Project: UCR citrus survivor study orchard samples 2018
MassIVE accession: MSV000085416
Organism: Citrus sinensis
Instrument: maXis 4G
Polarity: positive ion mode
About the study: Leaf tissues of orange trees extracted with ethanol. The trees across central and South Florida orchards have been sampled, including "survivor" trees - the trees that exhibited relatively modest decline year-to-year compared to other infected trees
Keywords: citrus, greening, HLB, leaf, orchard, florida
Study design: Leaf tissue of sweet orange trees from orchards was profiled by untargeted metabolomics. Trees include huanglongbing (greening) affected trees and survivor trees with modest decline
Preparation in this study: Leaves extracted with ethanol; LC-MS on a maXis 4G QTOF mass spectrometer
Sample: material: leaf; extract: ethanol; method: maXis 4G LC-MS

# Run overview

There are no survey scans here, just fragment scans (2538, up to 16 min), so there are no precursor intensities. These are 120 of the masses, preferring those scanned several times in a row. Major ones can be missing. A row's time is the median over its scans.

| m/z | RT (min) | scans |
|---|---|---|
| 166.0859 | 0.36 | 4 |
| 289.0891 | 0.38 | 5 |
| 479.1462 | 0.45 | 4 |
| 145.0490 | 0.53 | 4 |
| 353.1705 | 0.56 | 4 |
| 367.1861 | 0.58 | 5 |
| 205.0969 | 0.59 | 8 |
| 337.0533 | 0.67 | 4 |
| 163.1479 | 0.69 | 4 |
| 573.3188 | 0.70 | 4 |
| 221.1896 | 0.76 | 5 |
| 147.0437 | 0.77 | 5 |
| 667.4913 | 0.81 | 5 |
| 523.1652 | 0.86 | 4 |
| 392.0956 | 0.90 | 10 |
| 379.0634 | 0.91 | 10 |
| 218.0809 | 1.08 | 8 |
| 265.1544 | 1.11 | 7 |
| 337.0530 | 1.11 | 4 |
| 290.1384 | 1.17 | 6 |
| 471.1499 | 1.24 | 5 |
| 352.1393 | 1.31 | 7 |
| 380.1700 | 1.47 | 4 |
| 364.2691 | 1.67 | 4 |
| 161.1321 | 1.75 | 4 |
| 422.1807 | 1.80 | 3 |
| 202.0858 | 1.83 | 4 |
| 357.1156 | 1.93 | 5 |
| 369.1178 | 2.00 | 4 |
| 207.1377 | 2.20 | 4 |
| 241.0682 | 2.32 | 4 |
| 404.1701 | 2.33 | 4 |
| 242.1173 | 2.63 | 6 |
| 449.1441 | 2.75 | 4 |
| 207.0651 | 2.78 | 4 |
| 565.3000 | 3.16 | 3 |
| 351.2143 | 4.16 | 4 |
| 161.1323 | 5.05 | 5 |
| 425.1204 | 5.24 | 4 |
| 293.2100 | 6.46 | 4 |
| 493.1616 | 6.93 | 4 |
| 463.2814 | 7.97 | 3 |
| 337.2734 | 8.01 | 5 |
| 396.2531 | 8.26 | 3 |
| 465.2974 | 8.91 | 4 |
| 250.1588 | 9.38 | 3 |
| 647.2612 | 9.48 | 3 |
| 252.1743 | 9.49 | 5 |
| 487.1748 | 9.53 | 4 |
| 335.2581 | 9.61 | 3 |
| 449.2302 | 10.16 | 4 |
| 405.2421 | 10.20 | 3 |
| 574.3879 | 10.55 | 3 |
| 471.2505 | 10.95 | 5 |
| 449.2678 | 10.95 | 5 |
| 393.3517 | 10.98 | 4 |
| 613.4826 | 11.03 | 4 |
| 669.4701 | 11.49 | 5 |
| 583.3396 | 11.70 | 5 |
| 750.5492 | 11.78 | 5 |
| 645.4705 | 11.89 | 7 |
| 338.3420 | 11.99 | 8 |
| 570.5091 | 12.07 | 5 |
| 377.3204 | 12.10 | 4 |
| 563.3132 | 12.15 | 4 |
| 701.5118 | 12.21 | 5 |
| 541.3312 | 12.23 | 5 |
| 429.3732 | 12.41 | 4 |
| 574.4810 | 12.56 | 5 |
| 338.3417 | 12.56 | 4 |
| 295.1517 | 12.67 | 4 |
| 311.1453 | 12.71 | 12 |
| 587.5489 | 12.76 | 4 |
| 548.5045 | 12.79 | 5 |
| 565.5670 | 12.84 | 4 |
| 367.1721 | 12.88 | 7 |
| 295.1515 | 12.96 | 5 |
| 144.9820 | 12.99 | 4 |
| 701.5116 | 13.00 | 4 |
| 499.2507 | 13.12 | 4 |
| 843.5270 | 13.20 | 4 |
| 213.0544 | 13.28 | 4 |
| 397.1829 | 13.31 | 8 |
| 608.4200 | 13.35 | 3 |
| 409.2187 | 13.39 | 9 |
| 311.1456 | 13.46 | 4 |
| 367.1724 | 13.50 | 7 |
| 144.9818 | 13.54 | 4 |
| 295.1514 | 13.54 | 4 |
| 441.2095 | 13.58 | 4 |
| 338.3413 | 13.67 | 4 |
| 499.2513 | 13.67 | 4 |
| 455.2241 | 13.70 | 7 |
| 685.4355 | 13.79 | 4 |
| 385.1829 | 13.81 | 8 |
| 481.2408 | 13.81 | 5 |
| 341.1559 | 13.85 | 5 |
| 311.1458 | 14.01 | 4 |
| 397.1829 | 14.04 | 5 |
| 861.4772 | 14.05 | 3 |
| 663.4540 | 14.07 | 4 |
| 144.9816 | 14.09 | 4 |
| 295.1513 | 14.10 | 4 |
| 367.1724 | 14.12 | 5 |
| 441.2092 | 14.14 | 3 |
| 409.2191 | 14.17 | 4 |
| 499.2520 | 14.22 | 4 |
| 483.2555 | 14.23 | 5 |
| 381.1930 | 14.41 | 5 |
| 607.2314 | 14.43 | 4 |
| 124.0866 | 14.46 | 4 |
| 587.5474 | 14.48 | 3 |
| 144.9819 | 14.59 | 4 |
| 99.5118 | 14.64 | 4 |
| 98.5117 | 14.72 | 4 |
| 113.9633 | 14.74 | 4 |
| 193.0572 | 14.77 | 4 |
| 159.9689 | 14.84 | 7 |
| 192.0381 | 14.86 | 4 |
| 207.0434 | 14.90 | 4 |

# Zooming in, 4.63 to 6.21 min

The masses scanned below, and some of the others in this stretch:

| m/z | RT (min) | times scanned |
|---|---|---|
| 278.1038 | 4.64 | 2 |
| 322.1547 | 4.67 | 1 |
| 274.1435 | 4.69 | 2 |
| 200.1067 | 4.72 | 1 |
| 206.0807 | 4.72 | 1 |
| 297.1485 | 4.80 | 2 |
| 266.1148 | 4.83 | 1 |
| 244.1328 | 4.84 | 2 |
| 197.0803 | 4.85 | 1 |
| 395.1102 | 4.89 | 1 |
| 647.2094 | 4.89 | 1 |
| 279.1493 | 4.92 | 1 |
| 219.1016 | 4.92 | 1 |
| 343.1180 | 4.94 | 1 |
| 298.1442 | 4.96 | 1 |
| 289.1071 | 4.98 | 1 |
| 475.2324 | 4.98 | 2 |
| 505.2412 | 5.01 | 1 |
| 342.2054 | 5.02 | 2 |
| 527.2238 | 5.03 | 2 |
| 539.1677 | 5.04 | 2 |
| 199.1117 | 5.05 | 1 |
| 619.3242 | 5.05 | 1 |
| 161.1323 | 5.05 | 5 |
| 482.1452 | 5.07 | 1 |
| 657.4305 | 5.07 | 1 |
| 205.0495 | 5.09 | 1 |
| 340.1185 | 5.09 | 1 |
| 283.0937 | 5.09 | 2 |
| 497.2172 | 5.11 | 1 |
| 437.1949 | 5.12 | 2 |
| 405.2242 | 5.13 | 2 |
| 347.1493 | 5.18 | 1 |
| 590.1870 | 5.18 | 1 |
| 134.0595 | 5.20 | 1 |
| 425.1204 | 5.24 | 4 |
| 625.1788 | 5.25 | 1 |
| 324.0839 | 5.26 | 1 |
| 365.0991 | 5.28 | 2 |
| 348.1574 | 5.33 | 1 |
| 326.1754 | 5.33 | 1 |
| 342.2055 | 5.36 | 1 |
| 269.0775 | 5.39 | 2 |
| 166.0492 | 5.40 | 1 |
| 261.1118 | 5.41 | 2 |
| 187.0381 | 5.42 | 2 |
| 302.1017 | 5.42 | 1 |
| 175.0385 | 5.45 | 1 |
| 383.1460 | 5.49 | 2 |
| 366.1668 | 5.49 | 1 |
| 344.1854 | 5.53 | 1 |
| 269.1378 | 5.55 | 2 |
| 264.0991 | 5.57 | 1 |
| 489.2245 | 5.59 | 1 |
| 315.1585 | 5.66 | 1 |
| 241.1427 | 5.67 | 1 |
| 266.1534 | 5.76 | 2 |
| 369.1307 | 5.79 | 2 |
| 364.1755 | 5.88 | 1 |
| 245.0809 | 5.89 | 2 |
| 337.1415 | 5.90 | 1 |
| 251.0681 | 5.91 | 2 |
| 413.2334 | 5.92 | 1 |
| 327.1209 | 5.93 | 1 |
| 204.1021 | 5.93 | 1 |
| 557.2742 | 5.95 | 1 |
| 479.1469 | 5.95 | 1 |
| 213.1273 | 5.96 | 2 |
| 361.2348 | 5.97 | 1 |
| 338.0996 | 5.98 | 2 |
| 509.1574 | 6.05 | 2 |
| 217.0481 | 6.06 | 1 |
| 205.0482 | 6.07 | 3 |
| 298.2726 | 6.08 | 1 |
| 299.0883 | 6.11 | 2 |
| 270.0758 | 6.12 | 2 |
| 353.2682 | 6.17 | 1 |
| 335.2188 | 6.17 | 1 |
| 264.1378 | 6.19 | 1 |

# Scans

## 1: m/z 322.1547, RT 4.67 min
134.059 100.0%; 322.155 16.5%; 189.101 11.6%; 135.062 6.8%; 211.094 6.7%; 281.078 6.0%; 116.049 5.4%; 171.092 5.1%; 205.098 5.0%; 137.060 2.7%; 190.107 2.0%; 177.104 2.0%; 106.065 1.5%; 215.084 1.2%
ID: Likely formula C19H19N3O2 ([M+H]+, ion C19H20N3O2+). Confidence 0.96.
Annotated peaks: 322.155 C19H20N3O2+ precursor; 189.101 C11H13N2O+; 134.059 C8H8NO+; 116.049 C8H6N+
Ranked candidates for C19H19N3O2 [M+H]+: CNc1ccccc1C(=O)N1CCOC(c2cccc(C#N)c2)C1 (in silico): 0.13; not listed: 0.87

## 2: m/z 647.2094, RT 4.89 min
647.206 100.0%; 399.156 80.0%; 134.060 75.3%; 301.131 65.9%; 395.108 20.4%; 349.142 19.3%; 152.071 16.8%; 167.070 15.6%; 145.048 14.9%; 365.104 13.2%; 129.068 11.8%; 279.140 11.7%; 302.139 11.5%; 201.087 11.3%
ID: Small ions: 167.070 C9H11O3+.

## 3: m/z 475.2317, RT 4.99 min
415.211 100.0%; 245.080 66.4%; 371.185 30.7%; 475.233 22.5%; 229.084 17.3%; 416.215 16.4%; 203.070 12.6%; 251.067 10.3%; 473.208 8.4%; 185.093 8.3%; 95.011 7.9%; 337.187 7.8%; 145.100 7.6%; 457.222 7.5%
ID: The ion is C26H35O8+. Confidence 0.95.
Annotated peaks: 475.233 C26H35O8+ precursor; 415.211 C24H31O6+ loss of C2H4O2; 371.185 C22H27O5+; 245.080 C14H13O4+; 203.070 C12H11O3+; 145.100 C11H13+

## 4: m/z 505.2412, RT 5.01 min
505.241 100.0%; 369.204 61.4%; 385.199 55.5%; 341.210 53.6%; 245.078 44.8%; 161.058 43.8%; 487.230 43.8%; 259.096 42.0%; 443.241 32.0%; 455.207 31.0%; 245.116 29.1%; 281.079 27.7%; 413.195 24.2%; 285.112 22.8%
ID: Likely formula C27H36O9 ([M+H]+, ion C27H37O9+). Confidence 0.94.
Annotated peaks: 505.241 C27H37O9+ precursor; 487.230 C27H35O8+ loss of H2O; 443.241 C26H35O6+ loss of CH2O3; 413.195 C24H29O6+ loss of C3H8O3; 385.199 C23H29O5+; 369.204 C23H29O4+; 341.210 C22H29O3+; 285.112 C17H17O4+; 259.096 C15H15O4+; 245.116 C15H17O3+

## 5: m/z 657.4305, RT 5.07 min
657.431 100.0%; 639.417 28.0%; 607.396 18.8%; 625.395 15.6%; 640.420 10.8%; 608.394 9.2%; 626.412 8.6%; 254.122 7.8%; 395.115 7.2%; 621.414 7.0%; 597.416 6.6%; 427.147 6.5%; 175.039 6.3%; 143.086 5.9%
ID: No confident match or formula.

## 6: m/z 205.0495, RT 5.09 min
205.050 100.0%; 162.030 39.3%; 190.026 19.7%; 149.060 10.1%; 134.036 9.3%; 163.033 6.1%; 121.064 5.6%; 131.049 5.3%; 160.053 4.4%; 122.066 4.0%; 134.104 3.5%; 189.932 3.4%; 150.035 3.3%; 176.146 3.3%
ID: The ion is C11H9O4+. Confidence 0.98.
Annotated peaks: 205.050 C11H9O4+ precursor; 190.026 C10H6O4+•; 162.030 C9H6O3+•; 149.060 C9H9O2+ loss of C2O2; 134.036 C8H6O2+•; 131.049 C9H7O+ loss of C2H2O3; 121.064 C8H9O+ loss of C3O3
Ranked candidates for C11H8O4 [M+H]+: 4-methoxyfuro[2,3-f][1]benzofuran-8-ol, COc1c2ccoc2c(O)c2ccoc12: 0.06; 8-hydroxy-4-methoxynaphthalene-1,2-dione, COC1=CC(=O)C(=O)c2c(O)cccc21: 0.03; 7-hydroxy-4-methoxynaphthalene-1,2-dione, COC1=CC(=O)C(=O)c2cc(O)ccc21: 0.03; not listed: 0.88

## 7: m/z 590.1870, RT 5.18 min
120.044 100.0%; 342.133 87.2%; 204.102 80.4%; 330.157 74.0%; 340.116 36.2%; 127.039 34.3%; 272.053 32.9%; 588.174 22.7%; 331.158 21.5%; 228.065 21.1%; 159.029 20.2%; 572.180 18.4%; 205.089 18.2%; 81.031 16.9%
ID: Formula only (level 4): C27H24FN9O6, [M+H]+.
Annotated peaks: 572.180 C27H23FN9O5+ loss of H2O; 228.065 C13H10NO3+; 205.089 C12H12FNO+•; 120.044 C7H6NO+

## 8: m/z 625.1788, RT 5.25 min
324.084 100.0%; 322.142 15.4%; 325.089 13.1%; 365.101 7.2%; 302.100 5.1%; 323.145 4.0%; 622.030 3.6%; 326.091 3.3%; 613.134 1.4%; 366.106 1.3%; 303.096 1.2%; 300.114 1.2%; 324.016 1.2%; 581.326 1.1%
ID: The ion is C32H30N2NaO10+. Confidence 0.98.
Annotated peaks: 365.101 C21H17O6+; 322.142 C20H20NO3+; 302.100 C16H16NO5+

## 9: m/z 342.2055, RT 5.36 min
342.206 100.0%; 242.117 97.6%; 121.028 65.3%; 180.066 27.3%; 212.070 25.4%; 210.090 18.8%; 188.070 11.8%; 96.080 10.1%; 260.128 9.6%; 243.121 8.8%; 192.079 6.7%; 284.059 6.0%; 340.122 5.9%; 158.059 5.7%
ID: Ion formula probably C21H28NO3+. Confidence 0.79.
Annotated peaks: 342.206 C21H28NO3+ precursor; 260.128 C15H18NO3+ loss of C6H10; 242.117 C15H16NO2+; 212.070 C13H10NO2+; 210.090 C14H12NO+; 188.070 C11H10NO2+; 158.059 C10H8NO+; 121.028 C7H5O2+; 96.080 C6H10N+

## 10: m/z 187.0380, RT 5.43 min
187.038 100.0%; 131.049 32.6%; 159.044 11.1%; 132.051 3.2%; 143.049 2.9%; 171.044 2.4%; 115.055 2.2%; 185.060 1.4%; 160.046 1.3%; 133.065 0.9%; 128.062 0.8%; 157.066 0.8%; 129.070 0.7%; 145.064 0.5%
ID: Likely formula C11H6O3 ([M+H]+, ion C11H7O3+). Confidence 0.96.
Annotated peaks: 187.038 C11H7O3+ precursor; 159.044 C10H7O2+ loss of CO; 143.049 C10H7O+ loss of CO2; 131.049 C9H7O+ loss of C2O2; 115.055 C9H7+ loss of C2O3

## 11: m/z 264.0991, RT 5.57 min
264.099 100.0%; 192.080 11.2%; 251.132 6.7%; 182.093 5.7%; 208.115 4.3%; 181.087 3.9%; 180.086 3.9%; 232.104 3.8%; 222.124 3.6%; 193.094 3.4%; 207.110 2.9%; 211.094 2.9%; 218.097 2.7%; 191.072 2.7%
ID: Ion formula probably C15H15NNaO2+.

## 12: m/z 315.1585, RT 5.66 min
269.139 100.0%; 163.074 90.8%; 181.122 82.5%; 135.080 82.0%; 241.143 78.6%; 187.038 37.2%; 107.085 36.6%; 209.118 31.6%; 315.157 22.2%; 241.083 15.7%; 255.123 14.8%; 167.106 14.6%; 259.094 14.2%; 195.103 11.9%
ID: Likely formula C19H22O4 ([M+H]+, ion C19H23O4+). Confidence 0.83.
Annotated peaks: 315.157 C19H23O4+ precursor; 259.094 C15H15O4+ loss of C4H8; 187.038 C11H7O3+; 181.122 C11H17O2+; 167.106 C10H15O2+; 163.074 C10H11O2+; 135.080 C9H11O+; 107.085 C8H11+

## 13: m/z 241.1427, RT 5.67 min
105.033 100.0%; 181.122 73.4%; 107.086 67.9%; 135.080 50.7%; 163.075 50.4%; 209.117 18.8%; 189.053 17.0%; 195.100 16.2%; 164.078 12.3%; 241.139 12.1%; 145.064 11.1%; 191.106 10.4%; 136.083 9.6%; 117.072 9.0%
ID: Likely formula C13H20O4 ([M+H]+, ion C13H21O4+). Confidence 0.92.
Annotated peaks: 209.117 C12H17O3+ loss of CH4O; 191.106 C12H15O2+; 181.122 C11H17O2+ loss of C2H4O2; 163.075 C10H11O2+; 145.064 C10H9O+; 135.080 C9H11O+; 107.086 C8H11+; 105.033 C7H5O+

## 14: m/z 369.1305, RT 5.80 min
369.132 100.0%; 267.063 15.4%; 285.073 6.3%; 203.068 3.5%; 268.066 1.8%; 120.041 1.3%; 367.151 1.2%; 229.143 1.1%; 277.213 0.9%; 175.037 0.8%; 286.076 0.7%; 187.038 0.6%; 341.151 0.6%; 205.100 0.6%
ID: The ion is C19H22NaO6+. This scan alone may not settle the call. Confidence 0.93.
Annotated peaks: 369.132 C19H22NaO6+ precursor; 285.073 C16H13O5+; 267.063 C16H11O4+; 187.038 C11H7O3+; 175.037 C10H7O3+

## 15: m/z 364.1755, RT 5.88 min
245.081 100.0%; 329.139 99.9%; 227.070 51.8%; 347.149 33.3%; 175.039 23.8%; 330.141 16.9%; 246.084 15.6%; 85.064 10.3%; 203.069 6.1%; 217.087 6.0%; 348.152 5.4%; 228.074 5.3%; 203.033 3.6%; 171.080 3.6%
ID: [M+NH4]+ of C19H22O6; a weak lead is CC(C)CC(=O)OC1C(O)c2c(ccc3ccc(=O)oc23)OC1(C)C or something close to it.

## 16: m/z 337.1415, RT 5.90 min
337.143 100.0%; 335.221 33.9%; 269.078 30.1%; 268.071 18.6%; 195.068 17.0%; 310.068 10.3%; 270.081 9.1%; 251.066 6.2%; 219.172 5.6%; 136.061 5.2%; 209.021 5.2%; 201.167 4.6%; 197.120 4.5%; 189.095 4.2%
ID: Precursor loses C5H8 to 269.078.

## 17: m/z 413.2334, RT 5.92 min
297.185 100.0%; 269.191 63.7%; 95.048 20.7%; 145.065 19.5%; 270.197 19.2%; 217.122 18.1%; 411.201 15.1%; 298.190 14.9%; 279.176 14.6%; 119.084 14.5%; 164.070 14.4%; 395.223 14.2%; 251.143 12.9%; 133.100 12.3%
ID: Likely formula C25H32O5 ([M+H]+, ion C25H33O5+). Confidence 0.79.
Annotated peaks: 297.185 C20H25O2+; 217.122 C14H17O2+; 145.065 C10H9O+; 119.084 C9H11+; 95.048 C6H7O+

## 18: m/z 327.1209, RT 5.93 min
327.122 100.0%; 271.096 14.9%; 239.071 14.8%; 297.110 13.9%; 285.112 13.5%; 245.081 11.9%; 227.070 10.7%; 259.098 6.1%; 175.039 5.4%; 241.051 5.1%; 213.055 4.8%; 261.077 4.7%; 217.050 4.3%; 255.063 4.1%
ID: Reads as metal adduct ion. Confidence 0.60.

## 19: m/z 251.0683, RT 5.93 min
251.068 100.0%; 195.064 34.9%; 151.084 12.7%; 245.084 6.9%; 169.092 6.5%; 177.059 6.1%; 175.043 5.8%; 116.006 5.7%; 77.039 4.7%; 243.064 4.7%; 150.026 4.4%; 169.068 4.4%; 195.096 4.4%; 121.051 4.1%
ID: Ion formula probably C14H12NaO3+. Another ion of the same compound would help confirm this.

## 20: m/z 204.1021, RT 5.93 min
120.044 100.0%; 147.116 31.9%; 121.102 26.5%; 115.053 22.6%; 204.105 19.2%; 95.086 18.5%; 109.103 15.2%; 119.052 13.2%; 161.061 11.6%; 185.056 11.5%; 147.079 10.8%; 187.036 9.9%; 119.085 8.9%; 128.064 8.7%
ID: Likely formula C12H13NO2 ([M+H]+, ion C12H14NO2+). This scan alone may not settle the call. Confidence 0.73.
Annotated peaks: 147.079 C10H11O+ loss of C2H3NO; 120.044 C7H6NO+ loss of C5H8O; 119.085 C9H11+ loss of C3H3NO2; 115.053 C9H7+ loss of C3H7NO2

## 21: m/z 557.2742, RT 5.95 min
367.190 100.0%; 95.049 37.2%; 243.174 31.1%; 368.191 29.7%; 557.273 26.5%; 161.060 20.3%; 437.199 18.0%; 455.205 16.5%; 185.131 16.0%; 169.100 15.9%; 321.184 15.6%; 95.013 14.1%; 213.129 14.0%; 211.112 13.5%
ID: Ion formula probably C31H41O9+. Confidence 0.86.
Annotated peaks: 557.273 C31H41O9+ precursor; 455.205 C26H31O7+; 367.190 C23H27O4+; 321.184 C22H25O2+; 243.174 C17H23O+; 185.131 C14H17+; 169.100 C13H13+; 95.049 C6H7O+; 95.013 C5H3O2+

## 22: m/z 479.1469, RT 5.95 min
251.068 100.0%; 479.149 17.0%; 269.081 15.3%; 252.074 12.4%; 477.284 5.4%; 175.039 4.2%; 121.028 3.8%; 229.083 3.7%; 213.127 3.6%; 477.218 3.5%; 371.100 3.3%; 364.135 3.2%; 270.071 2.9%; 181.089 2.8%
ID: The ion is C28H24NaO6+. This scan alone may not settle the call.

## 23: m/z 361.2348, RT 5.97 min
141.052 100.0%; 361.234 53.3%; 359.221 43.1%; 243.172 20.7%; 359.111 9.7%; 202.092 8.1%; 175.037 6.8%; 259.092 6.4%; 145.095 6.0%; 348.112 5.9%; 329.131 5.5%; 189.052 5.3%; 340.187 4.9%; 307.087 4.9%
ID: Ion formula probably C20H34NaO4+. Confidence 0.71.
Annotated peaks: 361.234 C20H34NaO4+ precursor; 243.172 C15H24NaO+; 189.052 C9H10NaO3+; 141.052 C5H10NaO3+

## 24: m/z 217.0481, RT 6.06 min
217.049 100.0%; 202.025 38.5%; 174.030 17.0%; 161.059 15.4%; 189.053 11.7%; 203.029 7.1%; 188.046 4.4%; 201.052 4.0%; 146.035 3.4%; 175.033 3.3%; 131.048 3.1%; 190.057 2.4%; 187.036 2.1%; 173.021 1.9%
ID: Likely formula C12H8O4 ([M+H]+, ion C12H9O4+). Confidence 1.00. Class: Coumarins and derivatives.
Annotated peaks: 217.049 C12H9O4+ precursor; 202.025 C11H6O4+•; 189.053 C11H9O3+ loss of CO; 188.046 C11H8O3+•; 174.030 C10H6O3+•; 161.059 C10H9O2+ loss of C2O2; 131.048 C9H7O+ loss of C3H2O3

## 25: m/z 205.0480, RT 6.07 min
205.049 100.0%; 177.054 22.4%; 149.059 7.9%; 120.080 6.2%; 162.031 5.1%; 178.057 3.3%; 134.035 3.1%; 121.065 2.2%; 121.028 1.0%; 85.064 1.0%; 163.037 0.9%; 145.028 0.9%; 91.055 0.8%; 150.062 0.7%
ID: Precursor loses CO to 177.054. Small ions: 121.065 C8H9O+.

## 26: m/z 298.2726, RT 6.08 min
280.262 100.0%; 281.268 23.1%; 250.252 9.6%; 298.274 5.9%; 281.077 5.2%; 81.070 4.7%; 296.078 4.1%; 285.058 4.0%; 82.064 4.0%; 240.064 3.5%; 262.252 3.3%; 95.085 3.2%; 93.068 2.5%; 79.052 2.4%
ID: The ion is C18H36NO2+. This scan alone may not settle the call. Confidence 0.97.
Annotated peaks: 298.274 C18H36NO2+ precursor; 280.262 C18H34NO+ loss of H2O; 250.252 C17H32N+ loss of CH4O2; 81.070 C6H9+

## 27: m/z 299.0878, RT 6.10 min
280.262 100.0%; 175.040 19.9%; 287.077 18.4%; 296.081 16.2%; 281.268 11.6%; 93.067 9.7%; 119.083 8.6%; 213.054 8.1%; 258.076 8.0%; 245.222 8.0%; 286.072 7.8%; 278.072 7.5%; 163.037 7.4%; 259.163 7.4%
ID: Ion formula probably C15H16NaO5+. This scan alone may not settle the call. Some main peaks are unassigned, so the spectrum may be mixed.

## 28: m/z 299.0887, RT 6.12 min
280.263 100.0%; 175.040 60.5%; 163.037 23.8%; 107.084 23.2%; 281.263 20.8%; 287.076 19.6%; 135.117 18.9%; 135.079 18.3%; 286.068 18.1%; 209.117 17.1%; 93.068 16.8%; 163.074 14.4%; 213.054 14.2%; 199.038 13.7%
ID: Ion formula probably C15H16NaO5+. This scan alone may not settle the call.

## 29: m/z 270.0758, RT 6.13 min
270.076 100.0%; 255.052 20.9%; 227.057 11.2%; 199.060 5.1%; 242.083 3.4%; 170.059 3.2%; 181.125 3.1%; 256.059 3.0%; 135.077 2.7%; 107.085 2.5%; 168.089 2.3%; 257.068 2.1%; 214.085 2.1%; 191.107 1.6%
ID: Likely formula C15H11NO4 ([M+H]+, ion C15H12NO4+). This scan alone may not settle the call. Confidence 0.76.
Annotated peaks: 270.076 C15H12NO4+ precursor; 257.068 C14H11NO4+•; 256.059 C14H10NO4+ loss of CH2; 255.052 C14H9NO4+•; 227.057 C13H9NO3+•; 214.085 C13H12NO2+ loss of C2O2; 170.059 C11H8NO+

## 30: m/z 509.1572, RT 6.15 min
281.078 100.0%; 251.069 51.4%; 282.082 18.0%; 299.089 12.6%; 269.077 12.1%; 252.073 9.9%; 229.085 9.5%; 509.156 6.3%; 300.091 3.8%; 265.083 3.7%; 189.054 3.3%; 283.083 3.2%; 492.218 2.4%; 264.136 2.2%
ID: Likely formula C29H26O7 ([M+Na]+, ion C29H26NaO7+). This scan alone may not settle the call. Confidence 0.80.
Annotated peaks: 509.156 C29H26NaO7+ precursor; 299.089 C15H16NaO5+; 281.078 C15H14NaO4+; 269.077 C14H14NaO4+; 251.069 C16H11O3+; 229.085 C14H13O3+

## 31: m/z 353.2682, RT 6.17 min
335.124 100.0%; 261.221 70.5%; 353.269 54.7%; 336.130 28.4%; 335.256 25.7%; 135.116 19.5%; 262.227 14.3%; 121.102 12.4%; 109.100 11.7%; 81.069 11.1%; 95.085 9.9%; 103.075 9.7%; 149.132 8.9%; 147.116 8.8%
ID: Likely formula C21H36O4 ([M+H]+, ion C21H37O4+).

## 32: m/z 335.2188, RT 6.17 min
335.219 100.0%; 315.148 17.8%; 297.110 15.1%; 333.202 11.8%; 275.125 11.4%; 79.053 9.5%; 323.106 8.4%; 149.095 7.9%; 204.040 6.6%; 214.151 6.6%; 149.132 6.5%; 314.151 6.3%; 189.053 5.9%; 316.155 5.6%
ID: Ion formula probably C18H32NaO4+.

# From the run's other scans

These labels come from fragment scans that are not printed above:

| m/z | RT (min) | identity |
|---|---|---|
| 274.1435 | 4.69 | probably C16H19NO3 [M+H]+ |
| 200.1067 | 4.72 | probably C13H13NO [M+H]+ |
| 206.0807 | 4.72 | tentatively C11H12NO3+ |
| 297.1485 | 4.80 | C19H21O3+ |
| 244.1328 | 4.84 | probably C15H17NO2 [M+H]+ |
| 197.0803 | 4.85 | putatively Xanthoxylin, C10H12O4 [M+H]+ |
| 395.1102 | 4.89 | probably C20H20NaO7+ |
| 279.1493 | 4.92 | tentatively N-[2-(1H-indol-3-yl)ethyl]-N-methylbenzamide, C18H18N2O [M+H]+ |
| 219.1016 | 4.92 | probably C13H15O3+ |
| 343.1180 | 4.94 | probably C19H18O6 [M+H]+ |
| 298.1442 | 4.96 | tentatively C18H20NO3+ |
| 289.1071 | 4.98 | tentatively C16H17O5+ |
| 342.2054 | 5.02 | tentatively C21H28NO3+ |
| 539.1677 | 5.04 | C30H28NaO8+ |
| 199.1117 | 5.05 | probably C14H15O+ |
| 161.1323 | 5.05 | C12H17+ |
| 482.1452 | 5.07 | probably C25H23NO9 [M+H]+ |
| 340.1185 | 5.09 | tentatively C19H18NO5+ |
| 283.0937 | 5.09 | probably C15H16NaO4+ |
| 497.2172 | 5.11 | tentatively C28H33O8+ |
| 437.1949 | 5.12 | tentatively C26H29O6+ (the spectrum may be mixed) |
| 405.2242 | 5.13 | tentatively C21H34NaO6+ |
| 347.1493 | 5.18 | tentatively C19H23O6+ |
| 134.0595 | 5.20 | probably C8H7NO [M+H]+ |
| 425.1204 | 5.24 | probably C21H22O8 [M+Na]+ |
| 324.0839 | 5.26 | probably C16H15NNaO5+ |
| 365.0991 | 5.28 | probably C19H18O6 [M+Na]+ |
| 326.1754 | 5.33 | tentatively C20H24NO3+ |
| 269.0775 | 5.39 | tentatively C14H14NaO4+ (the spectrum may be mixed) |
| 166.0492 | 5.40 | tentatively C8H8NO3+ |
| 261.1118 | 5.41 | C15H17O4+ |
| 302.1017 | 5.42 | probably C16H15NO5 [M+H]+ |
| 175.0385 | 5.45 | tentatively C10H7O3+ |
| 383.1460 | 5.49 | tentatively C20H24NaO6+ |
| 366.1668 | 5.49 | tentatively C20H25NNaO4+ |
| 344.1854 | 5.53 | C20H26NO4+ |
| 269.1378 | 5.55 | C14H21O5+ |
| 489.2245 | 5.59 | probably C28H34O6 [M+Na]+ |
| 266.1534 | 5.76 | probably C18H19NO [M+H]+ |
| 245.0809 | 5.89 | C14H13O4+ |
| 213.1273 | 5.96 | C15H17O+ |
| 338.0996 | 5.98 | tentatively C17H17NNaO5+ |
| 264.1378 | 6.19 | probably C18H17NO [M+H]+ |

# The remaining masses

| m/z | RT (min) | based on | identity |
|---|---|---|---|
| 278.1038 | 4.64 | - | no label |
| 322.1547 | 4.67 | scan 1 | probably C19H19N3O2 [M+H]+ |
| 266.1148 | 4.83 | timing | probably [M+Na]+ of the molecule that gives 244.1328 (C15H17NO2) |
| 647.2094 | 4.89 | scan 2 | no label |
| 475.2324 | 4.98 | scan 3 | C26H35O8+ |
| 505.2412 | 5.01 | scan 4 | probably C27H36O9 [M+H]+ |
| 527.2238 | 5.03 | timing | probably [M+Na]+ of the molecule that gives 505.2412 (C27H36O9) |
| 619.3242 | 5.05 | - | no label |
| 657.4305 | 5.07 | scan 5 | no label |
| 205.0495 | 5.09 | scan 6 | C11H9O4+ |
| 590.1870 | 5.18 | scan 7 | probably C27H24FN9O6 [M+H]+ |
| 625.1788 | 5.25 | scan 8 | C32H30N2NaO10+ |
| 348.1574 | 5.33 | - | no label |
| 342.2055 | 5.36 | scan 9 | tentatively C21H28NO3+ |
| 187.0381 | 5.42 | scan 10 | probably C11H6O3 [M+H]+ |
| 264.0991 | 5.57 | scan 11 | tentatively C15H15NNaO2+ |
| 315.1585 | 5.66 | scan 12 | probably C19H22O4 [M+H]+ |
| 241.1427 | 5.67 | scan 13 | probably C13H20O4 [M+H]+ |
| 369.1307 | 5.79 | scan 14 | probably C19H22NaO6+ |
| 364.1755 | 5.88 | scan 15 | tentatively CC(C)CC(=O)OC1C(O)c2c(ccc3ccc(=O)oc23)OC1(C)C or an isomer, C19H22O6 [M+NH4]+ |
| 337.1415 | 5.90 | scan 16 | no label |
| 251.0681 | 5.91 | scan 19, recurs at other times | tentatively C14H12NaO3+ (perhaps background, or a peak's tail) |
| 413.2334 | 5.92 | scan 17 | probably C25H32O5 [M+H]+ |
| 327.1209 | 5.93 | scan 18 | probably a metal adduct ion |
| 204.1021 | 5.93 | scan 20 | probably C12H13NO2 [M+H]+ |
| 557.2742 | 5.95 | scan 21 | tentatively C31H41O9+ |
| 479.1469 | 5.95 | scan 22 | probably C28H24NaO6+ |
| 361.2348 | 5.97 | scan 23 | tentatively C20H34NaO4+ |
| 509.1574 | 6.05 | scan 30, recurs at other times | probably C29H26O7 [M+Na]+ (perhaps background, or a peak's tail) |
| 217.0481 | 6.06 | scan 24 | probably C12H8O4 [M+H]+ |
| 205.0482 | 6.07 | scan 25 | no label |
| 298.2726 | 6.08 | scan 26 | probably C18H36NO2+ |
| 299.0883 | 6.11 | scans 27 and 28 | tentatively C15H16NaO5+ (the spectrum may be mixed) |
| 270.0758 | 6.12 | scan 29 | probably C15H11NO4 [M+H]+ |
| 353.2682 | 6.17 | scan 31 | probably C21H36O4 [M+H]+ |
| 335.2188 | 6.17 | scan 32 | tentatively C18H32NaO4+ |

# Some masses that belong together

- At 4.84 min, 2 masses probably come from one molecule, C15H17NO2: 244.1328 [M+H]+ and 266.1148 [M+Na]+.
- At 5.01 min, 2 masses probably come from one molecule, C27H36O9: 505.2412 [M+H]+ and 527.2238 [M+Na]+.